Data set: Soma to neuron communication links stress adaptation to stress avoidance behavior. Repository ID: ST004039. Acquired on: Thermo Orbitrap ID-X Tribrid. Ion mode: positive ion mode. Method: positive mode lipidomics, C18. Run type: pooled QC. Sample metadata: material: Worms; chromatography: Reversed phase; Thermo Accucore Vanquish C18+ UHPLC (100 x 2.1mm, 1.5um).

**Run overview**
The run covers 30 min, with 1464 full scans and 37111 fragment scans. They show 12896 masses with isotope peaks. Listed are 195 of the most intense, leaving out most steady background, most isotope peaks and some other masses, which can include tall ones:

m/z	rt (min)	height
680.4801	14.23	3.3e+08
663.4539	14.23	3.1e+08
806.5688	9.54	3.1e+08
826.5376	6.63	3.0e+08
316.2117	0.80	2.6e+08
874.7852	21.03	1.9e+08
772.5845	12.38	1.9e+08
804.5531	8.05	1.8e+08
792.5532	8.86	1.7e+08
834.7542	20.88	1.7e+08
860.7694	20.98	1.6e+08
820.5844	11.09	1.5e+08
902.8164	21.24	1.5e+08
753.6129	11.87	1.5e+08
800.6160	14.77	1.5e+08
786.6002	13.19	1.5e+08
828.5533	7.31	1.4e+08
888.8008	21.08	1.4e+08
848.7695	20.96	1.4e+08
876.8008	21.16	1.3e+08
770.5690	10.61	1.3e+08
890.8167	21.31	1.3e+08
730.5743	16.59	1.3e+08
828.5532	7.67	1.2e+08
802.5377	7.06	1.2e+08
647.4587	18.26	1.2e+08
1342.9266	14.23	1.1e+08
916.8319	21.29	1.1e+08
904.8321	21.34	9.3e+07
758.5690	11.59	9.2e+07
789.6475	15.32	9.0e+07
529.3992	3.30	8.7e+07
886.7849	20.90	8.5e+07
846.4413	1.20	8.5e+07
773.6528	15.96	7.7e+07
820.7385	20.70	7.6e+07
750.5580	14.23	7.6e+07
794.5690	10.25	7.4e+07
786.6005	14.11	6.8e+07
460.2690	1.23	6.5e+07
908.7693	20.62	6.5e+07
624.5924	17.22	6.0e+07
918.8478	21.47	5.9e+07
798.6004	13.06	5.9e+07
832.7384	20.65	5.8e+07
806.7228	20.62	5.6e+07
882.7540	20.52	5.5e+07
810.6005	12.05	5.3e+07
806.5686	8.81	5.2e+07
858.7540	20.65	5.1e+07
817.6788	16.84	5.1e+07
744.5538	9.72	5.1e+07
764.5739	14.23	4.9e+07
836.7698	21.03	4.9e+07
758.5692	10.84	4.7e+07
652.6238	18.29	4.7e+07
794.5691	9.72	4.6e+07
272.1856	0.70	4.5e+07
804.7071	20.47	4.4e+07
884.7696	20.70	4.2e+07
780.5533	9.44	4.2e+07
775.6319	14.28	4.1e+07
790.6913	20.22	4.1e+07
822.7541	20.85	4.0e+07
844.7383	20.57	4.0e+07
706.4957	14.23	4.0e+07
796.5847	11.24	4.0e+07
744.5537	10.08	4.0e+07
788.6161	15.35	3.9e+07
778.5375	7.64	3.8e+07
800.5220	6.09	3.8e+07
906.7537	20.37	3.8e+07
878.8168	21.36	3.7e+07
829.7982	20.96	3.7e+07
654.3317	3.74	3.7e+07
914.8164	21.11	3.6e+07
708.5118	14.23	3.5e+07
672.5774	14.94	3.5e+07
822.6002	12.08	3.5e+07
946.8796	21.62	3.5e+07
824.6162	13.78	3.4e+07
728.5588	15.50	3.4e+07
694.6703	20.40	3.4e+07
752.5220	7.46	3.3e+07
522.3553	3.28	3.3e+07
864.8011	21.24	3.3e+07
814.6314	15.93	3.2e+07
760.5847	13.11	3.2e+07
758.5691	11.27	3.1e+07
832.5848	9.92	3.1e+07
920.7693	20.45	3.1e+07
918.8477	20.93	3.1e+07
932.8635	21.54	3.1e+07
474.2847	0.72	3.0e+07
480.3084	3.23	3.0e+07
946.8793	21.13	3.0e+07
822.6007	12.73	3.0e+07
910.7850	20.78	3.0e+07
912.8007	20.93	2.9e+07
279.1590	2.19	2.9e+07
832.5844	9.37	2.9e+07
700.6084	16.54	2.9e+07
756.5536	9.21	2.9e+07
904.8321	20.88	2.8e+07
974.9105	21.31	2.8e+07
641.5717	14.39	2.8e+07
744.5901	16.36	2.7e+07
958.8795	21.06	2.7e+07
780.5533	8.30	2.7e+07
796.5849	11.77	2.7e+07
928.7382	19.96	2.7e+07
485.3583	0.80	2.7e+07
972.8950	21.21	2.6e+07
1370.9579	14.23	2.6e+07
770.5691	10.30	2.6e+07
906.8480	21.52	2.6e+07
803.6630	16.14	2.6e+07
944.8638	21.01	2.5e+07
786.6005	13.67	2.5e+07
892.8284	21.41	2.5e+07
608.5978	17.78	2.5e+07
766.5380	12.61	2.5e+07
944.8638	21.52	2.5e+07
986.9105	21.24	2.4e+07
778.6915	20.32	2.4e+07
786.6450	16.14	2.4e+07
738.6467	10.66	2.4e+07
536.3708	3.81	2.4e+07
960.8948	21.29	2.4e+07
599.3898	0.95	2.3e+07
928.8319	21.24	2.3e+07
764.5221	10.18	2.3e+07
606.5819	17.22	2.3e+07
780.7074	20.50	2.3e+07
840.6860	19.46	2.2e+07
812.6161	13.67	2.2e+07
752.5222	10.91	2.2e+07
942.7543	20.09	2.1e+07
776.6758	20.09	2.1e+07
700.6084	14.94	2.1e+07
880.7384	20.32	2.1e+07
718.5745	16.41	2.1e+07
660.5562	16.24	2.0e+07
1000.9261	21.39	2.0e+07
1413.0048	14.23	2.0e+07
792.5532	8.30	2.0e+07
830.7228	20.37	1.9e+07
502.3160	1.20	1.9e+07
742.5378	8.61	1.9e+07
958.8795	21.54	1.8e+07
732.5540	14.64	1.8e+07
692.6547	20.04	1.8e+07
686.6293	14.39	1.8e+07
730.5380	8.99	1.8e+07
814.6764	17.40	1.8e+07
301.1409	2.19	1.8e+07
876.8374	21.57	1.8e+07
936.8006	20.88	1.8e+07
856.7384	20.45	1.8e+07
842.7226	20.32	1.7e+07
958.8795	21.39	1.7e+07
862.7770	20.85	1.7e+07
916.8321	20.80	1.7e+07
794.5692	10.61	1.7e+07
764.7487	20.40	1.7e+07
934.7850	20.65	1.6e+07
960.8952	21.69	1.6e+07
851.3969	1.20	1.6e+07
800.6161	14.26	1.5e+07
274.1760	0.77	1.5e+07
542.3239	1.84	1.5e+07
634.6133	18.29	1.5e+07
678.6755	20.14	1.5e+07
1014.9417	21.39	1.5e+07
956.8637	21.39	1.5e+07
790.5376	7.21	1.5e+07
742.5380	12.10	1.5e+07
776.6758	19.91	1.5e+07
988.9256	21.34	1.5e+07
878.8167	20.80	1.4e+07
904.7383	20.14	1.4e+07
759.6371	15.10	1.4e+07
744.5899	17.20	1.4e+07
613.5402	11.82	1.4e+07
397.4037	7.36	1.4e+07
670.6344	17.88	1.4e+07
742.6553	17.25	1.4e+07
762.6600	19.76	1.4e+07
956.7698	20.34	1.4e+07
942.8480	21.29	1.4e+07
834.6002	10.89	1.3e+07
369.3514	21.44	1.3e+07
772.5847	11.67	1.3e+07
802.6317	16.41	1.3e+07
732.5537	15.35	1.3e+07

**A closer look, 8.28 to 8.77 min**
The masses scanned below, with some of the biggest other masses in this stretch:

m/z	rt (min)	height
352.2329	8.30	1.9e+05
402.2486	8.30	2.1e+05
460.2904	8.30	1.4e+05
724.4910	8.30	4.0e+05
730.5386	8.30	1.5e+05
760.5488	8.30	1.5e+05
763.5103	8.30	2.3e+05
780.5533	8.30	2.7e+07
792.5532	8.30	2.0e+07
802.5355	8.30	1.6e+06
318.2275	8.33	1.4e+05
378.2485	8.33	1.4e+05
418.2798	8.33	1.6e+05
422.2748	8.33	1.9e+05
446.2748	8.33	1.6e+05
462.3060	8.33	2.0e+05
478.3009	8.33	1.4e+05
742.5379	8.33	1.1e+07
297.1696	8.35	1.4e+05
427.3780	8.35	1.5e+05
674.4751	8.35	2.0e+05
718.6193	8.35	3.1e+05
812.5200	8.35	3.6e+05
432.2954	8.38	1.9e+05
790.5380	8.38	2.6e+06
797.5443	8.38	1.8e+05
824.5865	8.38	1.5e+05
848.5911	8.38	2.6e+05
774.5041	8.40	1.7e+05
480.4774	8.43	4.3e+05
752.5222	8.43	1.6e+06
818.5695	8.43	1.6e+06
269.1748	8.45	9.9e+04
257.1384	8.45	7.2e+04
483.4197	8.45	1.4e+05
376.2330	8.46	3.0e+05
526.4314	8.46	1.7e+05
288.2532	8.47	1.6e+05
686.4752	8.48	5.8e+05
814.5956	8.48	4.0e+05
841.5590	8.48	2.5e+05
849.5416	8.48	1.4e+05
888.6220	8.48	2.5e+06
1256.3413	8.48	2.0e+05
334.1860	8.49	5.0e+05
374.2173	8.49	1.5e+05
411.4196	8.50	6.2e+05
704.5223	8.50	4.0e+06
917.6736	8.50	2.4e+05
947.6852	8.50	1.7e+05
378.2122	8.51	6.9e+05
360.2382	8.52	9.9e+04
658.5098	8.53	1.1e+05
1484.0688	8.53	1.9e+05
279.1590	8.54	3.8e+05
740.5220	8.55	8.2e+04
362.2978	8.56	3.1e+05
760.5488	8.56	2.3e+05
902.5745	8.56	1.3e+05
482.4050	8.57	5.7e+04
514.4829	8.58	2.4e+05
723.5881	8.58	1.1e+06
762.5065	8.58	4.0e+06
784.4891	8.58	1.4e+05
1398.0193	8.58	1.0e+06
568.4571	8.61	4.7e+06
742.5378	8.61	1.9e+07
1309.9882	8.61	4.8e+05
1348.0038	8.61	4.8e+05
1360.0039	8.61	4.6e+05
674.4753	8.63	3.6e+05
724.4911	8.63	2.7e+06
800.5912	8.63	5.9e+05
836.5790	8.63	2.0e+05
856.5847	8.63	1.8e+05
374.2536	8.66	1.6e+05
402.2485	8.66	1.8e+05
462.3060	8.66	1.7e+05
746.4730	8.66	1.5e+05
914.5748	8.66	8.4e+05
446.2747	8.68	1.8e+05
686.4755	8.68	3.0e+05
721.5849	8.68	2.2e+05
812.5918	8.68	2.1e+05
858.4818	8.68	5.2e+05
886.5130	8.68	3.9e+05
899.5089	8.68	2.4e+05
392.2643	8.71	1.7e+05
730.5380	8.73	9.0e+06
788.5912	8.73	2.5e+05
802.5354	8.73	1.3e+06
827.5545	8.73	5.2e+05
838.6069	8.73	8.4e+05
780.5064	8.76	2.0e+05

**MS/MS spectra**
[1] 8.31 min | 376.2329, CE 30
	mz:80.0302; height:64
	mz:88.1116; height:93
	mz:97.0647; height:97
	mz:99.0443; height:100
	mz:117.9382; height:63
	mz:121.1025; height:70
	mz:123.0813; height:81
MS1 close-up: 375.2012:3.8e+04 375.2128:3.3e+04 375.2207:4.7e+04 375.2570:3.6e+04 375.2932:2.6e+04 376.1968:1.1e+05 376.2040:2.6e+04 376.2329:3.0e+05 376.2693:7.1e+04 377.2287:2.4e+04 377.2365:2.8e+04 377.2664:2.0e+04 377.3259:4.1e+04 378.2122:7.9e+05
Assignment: Tentative composition C18H34NO7+. This scan alone may not settle the call. Confidence 0.89.
Annotated peaks:
- 88.1116 C5H14N+
- 97.0647 C6H9O+
- 99.0443 C5H7O2+

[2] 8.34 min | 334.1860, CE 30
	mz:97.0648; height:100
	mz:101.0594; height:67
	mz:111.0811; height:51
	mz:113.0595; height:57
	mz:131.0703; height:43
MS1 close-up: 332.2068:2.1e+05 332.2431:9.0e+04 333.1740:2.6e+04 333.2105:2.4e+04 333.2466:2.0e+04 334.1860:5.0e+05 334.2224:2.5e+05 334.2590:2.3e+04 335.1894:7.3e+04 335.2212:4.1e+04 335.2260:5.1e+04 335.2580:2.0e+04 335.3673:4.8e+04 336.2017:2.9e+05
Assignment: Composition C15H28NO7+; not identified further. Confidence 0.93.
Annotated peaks:
- 97.0648 C6H9O+
- 101.0594 C5H9O2+
- 111.0811 C7H11O+
- 113.0595 C6H9O2+
- 131.0703 C6H11O3+

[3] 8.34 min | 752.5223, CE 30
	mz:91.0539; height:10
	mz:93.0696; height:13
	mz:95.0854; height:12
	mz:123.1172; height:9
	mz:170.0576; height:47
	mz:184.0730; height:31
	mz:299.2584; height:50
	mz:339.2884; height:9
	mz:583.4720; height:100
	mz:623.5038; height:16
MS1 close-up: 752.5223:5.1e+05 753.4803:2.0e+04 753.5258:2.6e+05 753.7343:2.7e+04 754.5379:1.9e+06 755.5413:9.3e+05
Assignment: Ion C42H75NO8P+, likely [M+H]+ of C42H74NO8P; structure open. Confidence 0.98.
Annotated peaks:
- 91.0539 C7H7+
- 93.0696 C7H9+
- 95.0854 C7H11+
- 123.1172 C9H15+
- 170.0576 C4H13NO4P+
- 184.0730 C5H15NO4P+
- 299.2584 C18H35O3+
- 339.2884 C21H39O3+
- 583.4720 C38H63O4+
- 623.5038 C41H67O4+
Structure candidates for C42H74NO8P [M+H]+, most likely first:
- PE-NMe2(20:5(5Z,8Z,11Z,14Z,17Z)/15:0), CCC=CCC=CCC=CCC=CCC=CCCCC(=O)OCC(COP(=O)(O)OCCN(C)C)OC(=O)CCCCCCCCCCCCCC (14%)
- PE-NMe2(15:0/20:5(5Z,8Z,11Z,14Z,17Z)), CCC=CCC=CCC=CCC=CCC=CCCCC(=O)OC(COC(=O)CCCCCCCCCCCCCC)COP(=O)(O)OCCN(C)C (11%)
- something else (75%)

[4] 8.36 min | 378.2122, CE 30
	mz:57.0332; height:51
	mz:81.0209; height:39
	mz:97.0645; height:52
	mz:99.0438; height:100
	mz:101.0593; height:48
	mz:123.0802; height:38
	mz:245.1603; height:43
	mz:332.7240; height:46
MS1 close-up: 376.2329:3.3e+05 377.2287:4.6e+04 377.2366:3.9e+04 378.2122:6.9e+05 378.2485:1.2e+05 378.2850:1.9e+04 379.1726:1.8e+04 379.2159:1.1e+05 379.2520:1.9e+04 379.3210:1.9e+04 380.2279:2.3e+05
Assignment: Composition C17H32NO8+; not identified further. Confidence 0.98.
Annotated peaks:
- 57.0332 C3H5O+
- 97.0645 C6H9O+
- 99.0438 C5H7O2+
- 101.0593 C5H9O2+
- 123.0802 C8H11O+

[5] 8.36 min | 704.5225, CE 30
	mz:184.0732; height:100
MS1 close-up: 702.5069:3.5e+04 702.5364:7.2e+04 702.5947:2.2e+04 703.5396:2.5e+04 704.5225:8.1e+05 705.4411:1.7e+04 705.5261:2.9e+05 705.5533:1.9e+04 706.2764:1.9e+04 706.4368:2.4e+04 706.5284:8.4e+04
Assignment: Ion C38H75NO8P+, likely [M+H]+ of C38H74NO8P; structure open. Confidence 1.00.
Annotated peaks:
- 184.0732 C5H15NO4P+

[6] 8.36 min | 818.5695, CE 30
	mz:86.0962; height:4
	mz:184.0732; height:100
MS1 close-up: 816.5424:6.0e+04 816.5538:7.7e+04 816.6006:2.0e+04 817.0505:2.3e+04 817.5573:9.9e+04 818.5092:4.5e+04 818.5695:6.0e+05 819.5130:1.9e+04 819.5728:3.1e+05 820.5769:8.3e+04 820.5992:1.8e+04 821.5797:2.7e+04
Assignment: Composition C47H81NO8P+; not identified further. Confidence 0.94. Likely class: Glycerophospholipids.
Annotated peaks:
- 86.0962 C5H12N+
- 184.0732 C5H15NO4P+

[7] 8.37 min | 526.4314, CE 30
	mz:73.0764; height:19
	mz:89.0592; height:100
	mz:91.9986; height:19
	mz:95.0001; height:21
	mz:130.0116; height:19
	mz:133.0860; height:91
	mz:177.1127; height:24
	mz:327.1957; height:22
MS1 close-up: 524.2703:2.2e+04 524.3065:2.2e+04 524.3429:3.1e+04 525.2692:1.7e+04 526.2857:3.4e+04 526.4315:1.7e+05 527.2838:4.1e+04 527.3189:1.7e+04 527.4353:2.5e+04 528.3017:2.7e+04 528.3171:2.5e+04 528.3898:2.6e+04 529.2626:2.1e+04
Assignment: Composition C27H60NO8+; not identified further. Confidence 0.99. Likely class: Organooxygen compounds.

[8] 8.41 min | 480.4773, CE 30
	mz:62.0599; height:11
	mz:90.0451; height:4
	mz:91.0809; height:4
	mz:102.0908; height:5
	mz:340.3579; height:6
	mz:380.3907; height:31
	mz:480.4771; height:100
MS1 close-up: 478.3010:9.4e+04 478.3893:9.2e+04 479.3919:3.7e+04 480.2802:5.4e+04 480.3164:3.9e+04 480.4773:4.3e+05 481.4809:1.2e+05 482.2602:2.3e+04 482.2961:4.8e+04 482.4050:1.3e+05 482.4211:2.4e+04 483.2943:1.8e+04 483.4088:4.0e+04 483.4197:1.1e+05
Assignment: Tentative composition C31H62NO2+. This scan alone may not settle the call.

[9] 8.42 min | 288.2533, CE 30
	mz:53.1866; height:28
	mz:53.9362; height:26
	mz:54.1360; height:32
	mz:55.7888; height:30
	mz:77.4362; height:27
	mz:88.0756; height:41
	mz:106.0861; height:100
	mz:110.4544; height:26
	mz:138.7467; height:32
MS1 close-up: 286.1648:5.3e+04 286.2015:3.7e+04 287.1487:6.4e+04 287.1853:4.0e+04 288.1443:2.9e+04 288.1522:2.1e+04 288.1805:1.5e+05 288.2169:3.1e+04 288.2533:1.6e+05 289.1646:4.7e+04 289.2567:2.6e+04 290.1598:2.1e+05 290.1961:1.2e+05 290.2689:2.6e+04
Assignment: Composition C16H34NO3+; not identified further. Some main peaks are unassigned, so the spectrum may be mixed. The spectrum may be mixed.

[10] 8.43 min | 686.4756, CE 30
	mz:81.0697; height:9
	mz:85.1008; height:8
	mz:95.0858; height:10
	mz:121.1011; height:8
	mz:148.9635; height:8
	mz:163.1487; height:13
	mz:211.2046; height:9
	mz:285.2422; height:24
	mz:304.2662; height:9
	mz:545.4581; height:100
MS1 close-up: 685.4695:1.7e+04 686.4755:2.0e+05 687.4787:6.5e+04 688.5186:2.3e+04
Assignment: Level 3: PE 32:3 | C37H68NO8P | [M+H]+.
Annotated peaks:
- 81.0697 C6H9+
- 85.1008 C6H13+
- 95.0858 C7H11+
- 121.1011 C9H13+
- 148.9635 C3H2O5P+
- 163.1487 C12H19+
- 211.2046 C14H27O+
- 285.2422 C17H33O3+

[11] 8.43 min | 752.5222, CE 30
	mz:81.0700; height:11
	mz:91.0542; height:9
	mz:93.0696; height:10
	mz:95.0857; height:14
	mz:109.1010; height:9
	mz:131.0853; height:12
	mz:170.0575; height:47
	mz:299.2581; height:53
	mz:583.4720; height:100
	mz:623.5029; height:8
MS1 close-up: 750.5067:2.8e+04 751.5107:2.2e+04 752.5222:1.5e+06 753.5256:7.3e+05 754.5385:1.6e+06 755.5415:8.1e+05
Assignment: Ion C42H75NO8P+, likely [M+H]+ of C42H74NO8P; structure open. Confidence 1.00. Likely class: Glycerophospholipids.
Annotated peaks:
- 81.0700 C6H9+
- 91.0542 C7H7+
- 93.0696 C7H9+
- 95.0857 C7H11+
- 109.1010 C8H13+
- 131.0853 C10H11+
- 170.0575 C4H13NO4P+
- 299.2581 C18H35O3+
- 583.4720 C38H63O4+
- 623.5029 C41H67O4+
Structure candidates for C42H74NO8P [M+H]+, most likely first:
- PE-NMe2(20:5(5Z,8Z,11Z,14Z,17Z)/15:0), CCC=CCC=CCC=CCC=CCC=CCCCC(=O)OCC(COP(=O)(O)OCCN(C)C)OC(=O)CCCCCCCCCCCCCC (14%)
- PE-NMe2(15:0/20:5(5Z,8Z,11Z,14Z,17Z)), CCC=CCC=CCC=CCC=CCC=CCCCC(=O)OC(COC(=O)CCCCCCCCCCCCCC)COP(=O)(O)OCCN(C)C (11%)
- something else (75%)

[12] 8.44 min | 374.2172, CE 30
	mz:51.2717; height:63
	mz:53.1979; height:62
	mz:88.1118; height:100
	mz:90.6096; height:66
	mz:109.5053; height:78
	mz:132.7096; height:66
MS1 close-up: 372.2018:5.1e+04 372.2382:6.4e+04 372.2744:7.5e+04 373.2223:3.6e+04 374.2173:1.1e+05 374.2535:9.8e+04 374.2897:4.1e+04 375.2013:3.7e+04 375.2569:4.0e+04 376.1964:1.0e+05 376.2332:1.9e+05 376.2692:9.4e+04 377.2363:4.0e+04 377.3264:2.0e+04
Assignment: Tentative composition C18H32NO7+. This scan alone may not settle the call. Some main peaks are unassigned, so the spectrum may be mixed. The spectrum may be mixed.

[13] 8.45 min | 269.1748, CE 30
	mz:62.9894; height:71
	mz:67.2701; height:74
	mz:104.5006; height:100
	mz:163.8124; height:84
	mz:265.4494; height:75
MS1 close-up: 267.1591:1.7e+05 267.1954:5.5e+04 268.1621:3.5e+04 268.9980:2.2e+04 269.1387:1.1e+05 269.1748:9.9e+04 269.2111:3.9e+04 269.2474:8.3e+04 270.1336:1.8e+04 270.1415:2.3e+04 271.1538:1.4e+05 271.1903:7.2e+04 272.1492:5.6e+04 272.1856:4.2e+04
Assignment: Tentative composition C15H25O4+. This scan alone may not settle the call. Some main peaks are unassigned, so the spectrum may be mixed. The spectrum may be mixed.

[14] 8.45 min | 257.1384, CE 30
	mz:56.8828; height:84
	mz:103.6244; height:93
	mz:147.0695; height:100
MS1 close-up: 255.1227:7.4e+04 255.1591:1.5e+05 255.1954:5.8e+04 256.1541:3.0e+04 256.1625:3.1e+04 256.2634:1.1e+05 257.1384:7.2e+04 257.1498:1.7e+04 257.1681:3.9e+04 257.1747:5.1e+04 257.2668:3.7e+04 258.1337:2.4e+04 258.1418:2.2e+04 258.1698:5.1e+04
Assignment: Tentative composition C13H21O5+. Another ion of the same compound would help confirm this. The spectrum may be mixed.

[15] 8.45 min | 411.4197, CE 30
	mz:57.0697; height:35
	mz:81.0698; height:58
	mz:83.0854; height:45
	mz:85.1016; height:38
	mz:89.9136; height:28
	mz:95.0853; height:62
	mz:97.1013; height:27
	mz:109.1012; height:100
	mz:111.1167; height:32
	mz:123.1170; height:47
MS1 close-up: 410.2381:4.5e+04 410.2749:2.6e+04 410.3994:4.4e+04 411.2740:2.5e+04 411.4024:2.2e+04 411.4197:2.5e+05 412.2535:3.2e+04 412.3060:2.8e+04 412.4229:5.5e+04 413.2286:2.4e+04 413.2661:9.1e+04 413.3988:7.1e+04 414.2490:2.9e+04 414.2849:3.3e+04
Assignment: Ion C27H55O2+, likely [M+H]+ of C27H54O2; structure open. Confidence 0.92.
Annotated peaks:
- 57.0697 C4H9+
- 81.0698 C6H9+
- 83.0854 C6H11+
- 85.1016 C6H13+
- 95.0853 C7H11+
- 97.1013 C7H13+
- 109.1012 C8H13+
- 111.1167 C8H15+
- 123.1170 C9H15+

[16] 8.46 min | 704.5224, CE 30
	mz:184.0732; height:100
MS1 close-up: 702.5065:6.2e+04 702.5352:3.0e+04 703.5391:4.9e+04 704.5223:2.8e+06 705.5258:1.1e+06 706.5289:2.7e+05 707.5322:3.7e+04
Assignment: Ion C38H75NO8P+, likely [M+H]+ of C38H74NO8P; structure open. Confidence 1.00.
Annotated peaks:
- 184.0732 C5H15NO4P+

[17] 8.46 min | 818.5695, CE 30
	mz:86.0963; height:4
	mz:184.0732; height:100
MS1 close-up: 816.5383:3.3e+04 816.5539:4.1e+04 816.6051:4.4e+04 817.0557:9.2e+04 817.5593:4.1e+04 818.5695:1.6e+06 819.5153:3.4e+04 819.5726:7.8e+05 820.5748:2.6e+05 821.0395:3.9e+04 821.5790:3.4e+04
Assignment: Ion C47H81NO8P+, likely [M+H]+ of C47H80NO8P; structure open. Confidence 0.94.
Annotated peaks:
- 184.0732 C5H15NO4P+

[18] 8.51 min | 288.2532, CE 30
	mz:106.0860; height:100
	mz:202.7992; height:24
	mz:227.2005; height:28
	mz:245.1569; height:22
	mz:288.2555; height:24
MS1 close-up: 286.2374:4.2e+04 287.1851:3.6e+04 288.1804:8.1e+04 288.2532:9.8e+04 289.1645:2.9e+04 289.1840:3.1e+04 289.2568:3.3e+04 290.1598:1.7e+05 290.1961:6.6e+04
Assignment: [M+H]+ of C16H33NO3; a weak lead is Lauryl diethanolamide, CCCCCCCCCCCC(=O)N(CCO)CCO or something close to it. Confidence 0.64. Likely class: Fatty Acyls.
Annotated peaks:
- 106.0860 C4H12NO2+
- 227.2005 C14H27O2+
- 288.2555 precursor
Structure candidates for C16H33NO3 [M+H]+, most likely first:
- Lauryl diethanolamide, CCCCCCCCCCCC(=O)N(CCO)CCO (32%)
- something else (68%)

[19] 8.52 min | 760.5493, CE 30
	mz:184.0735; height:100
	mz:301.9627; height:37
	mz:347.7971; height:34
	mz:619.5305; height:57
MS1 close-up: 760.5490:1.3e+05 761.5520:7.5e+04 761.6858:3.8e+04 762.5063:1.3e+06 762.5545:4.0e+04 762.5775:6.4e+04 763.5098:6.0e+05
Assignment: Tentative composition C41H79NO9P+. Confidence 0.72. Likely class: Glycerophospholipids.
Annotated peaks:
- 184.0735 C5H15NO4P+

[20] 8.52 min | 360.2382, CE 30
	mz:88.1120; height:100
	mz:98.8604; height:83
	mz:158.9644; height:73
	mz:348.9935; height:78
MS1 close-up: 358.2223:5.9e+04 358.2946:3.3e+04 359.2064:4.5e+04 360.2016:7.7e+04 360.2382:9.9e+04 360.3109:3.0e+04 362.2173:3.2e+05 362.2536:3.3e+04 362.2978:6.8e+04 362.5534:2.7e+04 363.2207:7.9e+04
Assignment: Tentative composition C18H34NO6+. This scan alone may not settle the call. Some main peaks are unassigned, so the spectrum may be mixed. The spectrum may be mixed.

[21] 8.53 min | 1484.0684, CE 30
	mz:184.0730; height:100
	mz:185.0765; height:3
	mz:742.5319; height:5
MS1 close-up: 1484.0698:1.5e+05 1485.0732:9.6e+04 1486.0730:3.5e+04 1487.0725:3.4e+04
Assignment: Tentative composition C82H153N2O16P2+.
Annotated peaks:
- 184.0730 C5H15NO4P+

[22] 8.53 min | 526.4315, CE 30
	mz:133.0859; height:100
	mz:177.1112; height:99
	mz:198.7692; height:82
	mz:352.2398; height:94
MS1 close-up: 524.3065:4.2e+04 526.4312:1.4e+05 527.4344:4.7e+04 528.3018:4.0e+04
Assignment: Tentative composition C27H60NO8+. This scan alone may not settle the call. Confidence 0.83.

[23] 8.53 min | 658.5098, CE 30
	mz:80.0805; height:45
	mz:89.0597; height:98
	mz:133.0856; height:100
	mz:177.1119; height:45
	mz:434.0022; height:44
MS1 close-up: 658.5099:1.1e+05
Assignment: Ion C33H72NO11+, likely [M+NH4]+ of C33H68O11; structure open. Confidence 0.72.
Annotated peaks:
- 89.0597 C4H9O2+
- 133.0856 C6H13O3+
- 177.1119 C8H17O4+
Structure candidates for C33H68O11 [M+NH4]+, most likely first:
- C13-Alcohol-10-ethoxylate, CCCCCCCCCCCCCOCCOCCOCCOCCOCCOCCOCCOCCOCCOCCO (18%)
- something else (82%)

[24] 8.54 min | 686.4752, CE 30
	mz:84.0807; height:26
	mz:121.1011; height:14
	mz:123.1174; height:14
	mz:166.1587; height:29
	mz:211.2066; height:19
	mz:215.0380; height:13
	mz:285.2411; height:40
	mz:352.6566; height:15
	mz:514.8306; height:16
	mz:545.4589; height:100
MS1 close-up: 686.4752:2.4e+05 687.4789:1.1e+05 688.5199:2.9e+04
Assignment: Composition C37H69NO8P+; not identified further. This scan alone may not settle the call.

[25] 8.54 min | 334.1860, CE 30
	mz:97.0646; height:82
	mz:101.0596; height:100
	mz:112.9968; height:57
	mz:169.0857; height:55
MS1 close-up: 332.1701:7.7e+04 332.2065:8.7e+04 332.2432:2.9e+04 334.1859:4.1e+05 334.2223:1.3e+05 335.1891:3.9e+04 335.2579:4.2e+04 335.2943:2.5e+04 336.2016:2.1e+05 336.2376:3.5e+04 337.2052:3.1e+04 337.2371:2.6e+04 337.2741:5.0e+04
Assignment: Tentative composition C15H28NO7+. This scan alone may not settle the call. Confidence 0.85.
Annotated peaks:
- 97.0646 C6H9O+
- 101.0596 C5H9O2+
- 169.0857 C9H13O3+

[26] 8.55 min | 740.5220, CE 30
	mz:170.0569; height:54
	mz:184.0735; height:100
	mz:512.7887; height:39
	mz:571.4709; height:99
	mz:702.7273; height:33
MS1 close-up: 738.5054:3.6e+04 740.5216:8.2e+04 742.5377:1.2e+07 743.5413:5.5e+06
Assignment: Composition C41H75NO8P+; not identified further. Confidence 0.98. Likely class: Glycerophospholipids.
Annotated peaks:
- 170.0569 C4H13NO4P+
- 184.0735 C5H15NO4P+
- 571.4709 C37H63O4+

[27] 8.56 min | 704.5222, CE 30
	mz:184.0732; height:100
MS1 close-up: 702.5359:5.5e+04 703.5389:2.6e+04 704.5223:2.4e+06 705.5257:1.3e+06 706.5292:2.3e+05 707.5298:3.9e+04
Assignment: Lipid PC 30:1 (C38H74NO8P, [M+H]+); chains and positions are not fixed. Confidence 0.99.
Annotated peaks:
- 184.0732 C5H15NO4P+

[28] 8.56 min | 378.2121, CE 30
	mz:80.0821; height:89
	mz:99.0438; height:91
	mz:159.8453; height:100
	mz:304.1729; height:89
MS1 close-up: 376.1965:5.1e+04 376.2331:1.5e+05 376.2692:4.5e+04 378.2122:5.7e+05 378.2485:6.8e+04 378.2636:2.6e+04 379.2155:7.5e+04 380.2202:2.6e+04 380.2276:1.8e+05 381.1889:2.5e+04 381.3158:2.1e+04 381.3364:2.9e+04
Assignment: Tentative composition C17H32NO8+. This scan alone may not settle the call.

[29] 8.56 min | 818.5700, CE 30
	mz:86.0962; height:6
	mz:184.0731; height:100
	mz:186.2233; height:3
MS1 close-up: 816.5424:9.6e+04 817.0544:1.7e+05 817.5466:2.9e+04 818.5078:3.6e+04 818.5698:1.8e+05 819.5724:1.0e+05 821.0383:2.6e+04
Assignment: Tentative composition C47H81NO8P+. Confidence 0.85.
Annotated peaks:
- 86.0962 C5H12N+
- 184.0731 C5H15NO4P+

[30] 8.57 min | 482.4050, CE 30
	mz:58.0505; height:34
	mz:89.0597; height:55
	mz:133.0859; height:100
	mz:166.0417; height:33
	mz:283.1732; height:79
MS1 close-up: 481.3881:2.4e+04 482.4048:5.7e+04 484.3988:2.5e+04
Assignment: Ion C25H56NO7+, likely [M+NH4]+ of C25H52O7; structure open. This scan alone may not settle the call. Confidence 0.84.
Structure candidates for C25H52O7 [M+NH4]+, most likely first:
- CCCCCCCCCCCCCOCCOCCOCCOCCOCCOCCO (22%)
- CCCCCCCCCCCC(C)OCCOCCOCCOCCOCCOCCO (in silico) (6%)
- something else (72%)

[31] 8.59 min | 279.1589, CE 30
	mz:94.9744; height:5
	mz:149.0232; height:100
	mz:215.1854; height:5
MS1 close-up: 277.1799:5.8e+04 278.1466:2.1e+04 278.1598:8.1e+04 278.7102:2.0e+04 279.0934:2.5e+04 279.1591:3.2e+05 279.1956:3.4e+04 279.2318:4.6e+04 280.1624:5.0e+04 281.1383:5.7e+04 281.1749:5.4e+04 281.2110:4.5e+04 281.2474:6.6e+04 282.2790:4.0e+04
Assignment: Tentative composition C16H23O4+. Confidence 0.89.
Annotated peaks:
- 149.0232 C8H5O3+
Structure candidates for C16H22O4 [M+H]+, most likely first:
- Dibutyl phthalate, CCCCOC(=O)c1ccccc1C(=O)OCCCC (26%)
- Diisobutyl phthalate, CC(C)COC(=O)c1ccccc1C(=O)OCC(C)C (5%)
- Octyl hydrogen phthalate, CCCCCCCCOC(=O)c1ccccc1C(=O)O (4%)
- something else (65%)

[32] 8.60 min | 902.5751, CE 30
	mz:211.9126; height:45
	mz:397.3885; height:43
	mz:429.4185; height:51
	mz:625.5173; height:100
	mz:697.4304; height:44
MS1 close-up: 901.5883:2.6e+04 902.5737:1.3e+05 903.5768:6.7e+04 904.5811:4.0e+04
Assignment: Tentative composition C47H85NO13P+. This scan alone may not settle the call. Confidence 0.71.
Annotated peaks:
- 697.4304 C37H64NO9P+•

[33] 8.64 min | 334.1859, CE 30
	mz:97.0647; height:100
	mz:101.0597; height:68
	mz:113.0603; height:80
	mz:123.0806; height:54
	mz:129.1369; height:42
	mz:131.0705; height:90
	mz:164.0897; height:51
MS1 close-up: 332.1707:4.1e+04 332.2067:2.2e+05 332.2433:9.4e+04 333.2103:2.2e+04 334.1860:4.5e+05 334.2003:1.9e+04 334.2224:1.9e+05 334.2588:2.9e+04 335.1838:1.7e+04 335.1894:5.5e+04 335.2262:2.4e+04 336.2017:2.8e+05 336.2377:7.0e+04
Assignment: Ion C15H28NO7+, likely [M+NH4]+ of C15H24O7; structure open. Confidence 0.75.
Annotated peaks:
- 97.0647 C6H9O+
- 101.0597 C5H9O2+
- 113.0603 C6H9O2+
- 123.0806 C8H11O+
- 131.0705 C6H11O3+

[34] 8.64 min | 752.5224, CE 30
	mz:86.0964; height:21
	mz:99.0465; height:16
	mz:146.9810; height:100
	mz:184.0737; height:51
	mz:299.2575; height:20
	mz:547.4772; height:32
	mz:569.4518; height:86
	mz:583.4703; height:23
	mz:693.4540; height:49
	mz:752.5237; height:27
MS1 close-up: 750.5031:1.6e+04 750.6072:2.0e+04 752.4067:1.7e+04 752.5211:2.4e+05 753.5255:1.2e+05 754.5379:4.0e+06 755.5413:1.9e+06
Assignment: Ion C40H76NNaO8P+, likely [M+Na]+ of C40H76NO8P; structure open. Confidence 0.95. Likely class: Glycerophospholipids.
Annotated peaks:
- 86.0964 C5H12N+
- 146.9810 C2H5NaO4P+
- 299.2575 C18H35O3+
- 752.5237 precursor

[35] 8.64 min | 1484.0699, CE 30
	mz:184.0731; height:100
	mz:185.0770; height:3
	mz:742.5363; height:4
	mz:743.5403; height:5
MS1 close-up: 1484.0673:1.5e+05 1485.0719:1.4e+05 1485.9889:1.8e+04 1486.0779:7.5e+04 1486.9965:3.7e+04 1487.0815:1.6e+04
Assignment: Tentative composition C82H153N2O16P2+.
Annotated peaks:
- 184.0731 C5H15NO4P+

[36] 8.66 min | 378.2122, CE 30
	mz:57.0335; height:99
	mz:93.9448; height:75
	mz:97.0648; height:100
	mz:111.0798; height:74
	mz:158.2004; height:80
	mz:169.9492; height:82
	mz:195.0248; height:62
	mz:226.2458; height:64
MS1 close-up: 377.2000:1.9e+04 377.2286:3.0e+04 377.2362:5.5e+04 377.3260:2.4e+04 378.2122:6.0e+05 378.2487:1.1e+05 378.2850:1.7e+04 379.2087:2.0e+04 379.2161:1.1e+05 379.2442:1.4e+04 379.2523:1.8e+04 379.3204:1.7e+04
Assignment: Tentative composition C17H32NO8+. This scan alone may not settle the call.

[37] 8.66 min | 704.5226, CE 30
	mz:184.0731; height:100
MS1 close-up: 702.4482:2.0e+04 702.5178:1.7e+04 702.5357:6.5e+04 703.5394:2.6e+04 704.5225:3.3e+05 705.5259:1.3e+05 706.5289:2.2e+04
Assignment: [M+H]+ of PC 30:1, C38H74NO8P (rule-based lipid annotation). Only the total of carbons and double bonds is known.
Annotated peaks:
- 184.0731 C5H15NO4P+

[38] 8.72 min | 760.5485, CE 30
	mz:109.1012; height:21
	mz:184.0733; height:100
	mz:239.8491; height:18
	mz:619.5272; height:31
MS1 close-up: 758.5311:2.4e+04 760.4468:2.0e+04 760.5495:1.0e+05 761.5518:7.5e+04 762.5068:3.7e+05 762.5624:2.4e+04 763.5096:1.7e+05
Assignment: Composition C41H79NO9P+; not identified further. Confidence 0.94. Likely class: Glycerophospholipids.
Annotated peaks:
- 109.1012 C8H13+
- 184.0733 C5H15NO4P+
- 619.5272 C39H71O5+

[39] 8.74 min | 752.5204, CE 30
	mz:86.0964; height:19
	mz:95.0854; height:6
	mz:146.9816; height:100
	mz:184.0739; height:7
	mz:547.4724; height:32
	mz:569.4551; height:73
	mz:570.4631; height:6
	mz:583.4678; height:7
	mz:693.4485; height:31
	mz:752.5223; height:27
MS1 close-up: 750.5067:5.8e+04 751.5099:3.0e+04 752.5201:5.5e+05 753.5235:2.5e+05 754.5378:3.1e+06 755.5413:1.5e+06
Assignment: Ion C40H76NNaO8P+, likely [M+Na]+ of C40H76NO8P; structure open. Confidence 0.96. Likely class: Glycerophospholipids.
Annotated peaks:
- 86.0964 C5H12N+
- 95.0854 C7H11+
- 146.9816 C2H5NaO4P+
- 547.4724 C35H63O4+
- 569.4551 C37H61O4+
- 752.5223 precursor

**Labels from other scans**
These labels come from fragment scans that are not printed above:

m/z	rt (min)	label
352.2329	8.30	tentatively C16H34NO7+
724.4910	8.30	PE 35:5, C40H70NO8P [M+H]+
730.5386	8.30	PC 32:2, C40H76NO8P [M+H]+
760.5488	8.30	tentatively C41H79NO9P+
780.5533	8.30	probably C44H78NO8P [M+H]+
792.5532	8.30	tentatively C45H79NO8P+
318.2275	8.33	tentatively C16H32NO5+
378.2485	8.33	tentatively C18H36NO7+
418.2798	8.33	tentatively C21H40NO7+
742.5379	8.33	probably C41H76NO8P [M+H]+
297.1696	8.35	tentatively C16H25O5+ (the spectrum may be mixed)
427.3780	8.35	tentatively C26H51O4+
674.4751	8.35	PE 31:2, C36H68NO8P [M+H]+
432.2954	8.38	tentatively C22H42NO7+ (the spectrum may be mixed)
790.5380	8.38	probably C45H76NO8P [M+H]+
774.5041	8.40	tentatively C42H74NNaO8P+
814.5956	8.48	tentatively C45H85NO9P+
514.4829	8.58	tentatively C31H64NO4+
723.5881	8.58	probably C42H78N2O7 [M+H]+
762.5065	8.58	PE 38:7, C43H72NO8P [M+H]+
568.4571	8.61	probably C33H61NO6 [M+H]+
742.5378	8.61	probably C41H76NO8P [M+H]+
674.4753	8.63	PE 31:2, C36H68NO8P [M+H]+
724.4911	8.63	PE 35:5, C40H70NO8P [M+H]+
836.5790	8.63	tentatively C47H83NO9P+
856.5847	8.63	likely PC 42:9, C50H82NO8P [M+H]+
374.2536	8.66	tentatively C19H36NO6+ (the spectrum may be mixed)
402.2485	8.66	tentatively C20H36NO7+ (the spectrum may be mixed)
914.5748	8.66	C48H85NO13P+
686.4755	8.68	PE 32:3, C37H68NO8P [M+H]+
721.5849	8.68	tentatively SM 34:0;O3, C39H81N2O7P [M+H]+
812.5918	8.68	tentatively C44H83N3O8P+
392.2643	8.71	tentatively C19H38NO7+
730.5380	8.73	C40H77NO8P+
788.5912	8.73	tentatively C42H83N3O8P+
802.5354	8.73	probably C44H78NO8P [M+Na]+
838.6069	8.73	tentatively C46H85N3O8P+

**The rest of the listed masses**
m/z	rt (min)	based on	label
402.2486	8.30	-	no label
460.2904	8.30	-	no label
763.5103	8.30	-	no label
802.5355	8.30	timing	probably [M+Na]+ of the molecule that gives 780.5533 (C44H78NO8P)
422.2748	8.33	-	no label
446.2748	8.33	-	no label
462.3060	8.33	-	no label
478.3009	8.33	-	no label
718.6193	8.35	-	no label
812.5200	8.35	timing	probably [M+Na]+ of the molecule that gives 790.5380 (C45H76NO8P)
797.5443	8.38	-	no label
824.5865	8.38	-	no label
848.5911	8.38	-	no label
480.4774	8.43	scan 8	tentatively C31H62NO2+
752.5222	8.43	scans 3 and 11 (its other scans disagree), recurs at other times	probably C42H74NO8P [M+H]+ (perhaps background, or a peak's tail)
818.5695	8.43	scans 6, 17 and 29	probably C47H80NO8P [M+H]+
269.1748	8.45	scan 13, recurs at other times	tentatively C15H25O4+ (the spectrum may be mixed) (perhaps background, or a peak's tail)
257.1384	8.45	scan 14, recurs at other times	tentatively C13H21O5+ (the spectrum may be mixed) (perhaps background, or a peak's tail)
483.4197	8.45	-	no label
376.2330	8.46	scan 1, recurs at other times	tentatively C18H34NO7+ (perhaps background, or a peak's tail)
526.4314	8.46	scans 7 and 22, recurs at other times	C27H60NO8+ (perhaps background, or a peak's tail)
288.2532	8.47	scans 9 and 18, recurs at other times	tentatively Lauryl diethanolamide or an isomer, C16H33NO3 [M+H]+, usually a lab contaminant (perhaps background, or a peak's tail)
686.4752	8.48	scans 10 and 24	PE 32:3, C37H68NO8P [M+H]+
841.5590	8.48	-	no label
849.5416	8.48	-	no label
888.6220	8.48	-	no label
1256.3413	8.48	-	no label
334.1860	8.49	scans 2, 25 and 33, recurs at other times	probably C15H24O7 [M+NH4]+ (perhaps background, or a peak's tail)
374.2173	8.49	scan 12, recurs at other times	tentatively C18H32NO7+ (the spectrum may be mixed) (perhaps background, or a peak's tail)
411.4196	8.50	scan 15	probably C27H54O2 [M+H]+
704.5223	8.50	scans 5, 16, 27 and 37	PC 30:1, C38H74NO8P [M+H]+
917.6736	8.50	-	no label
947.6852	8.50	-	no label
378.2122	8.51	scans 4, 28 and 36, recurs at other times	C17H32NO8+ (perhaps background, or a peak's tail)
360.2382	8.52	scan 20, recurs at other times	tentatively C18H34NO6+ (the spectrum may be mixed) (perhaps background, or a peak's tail)
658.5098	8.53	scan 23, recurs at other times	probably C33H68O11 [M+NH4]+ (perhaps background, or a peak's tail)
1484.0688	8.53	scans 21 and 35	tentatively C82H153N2O16P2+
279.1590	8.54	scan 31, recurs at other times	tentatively C16H23O4+ (perhaps background, or a peak's tail)
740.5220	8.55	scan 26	C41H75NO8P+
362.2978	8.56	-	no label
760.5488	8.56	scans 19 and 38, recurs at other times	tentatively C41H79NO9P+ (perhaps background, or a peak's tail)
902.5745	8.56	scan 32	tentatively C47H85NO13P+
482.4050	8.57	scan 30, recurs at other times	probably C25H52O7 [M+NH4]+ (perhaps background, or a peak's tail)
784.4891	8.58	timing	probably [M+Na]+ of the molecule that gives 762.5065 (PE 38:7)
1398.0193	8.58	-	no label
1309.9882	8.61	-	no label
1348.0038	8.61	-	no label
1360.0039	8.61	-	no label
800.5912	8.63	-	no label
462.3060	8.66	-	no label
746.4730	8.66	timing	probably [M+Na]+ of the molecule that gives 724.4911 (PE 35:5)
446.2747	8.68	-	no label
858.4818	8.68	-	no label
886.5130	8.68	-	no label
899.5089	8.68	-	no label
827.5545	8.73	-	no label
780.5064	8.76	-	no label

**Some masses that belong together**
- At 8.30 min, 2 masses probably come from one molecule, C44H78NO8P: 780.5533 [M+H]+ and 802.5355 [M+Na]+.
- At 8.38 min, 2 masses probably come from one molecule, C45H76NO8P: 790.5380 [M+H]+ and 812.5200 [M+Na]+.
- At 8.58 min, 2 masses probably come from one molecule, PE 38:7 (C43H72NO8P): 762.5065 [M+H]+ and 784.4891 [M+Na]+.
- At 8.63 min, 2 masses probably come from one molecule, PE 35:5 (C40H70NO8P): 724.4911 [M+H]+ and 746.4730 [M+Na]+.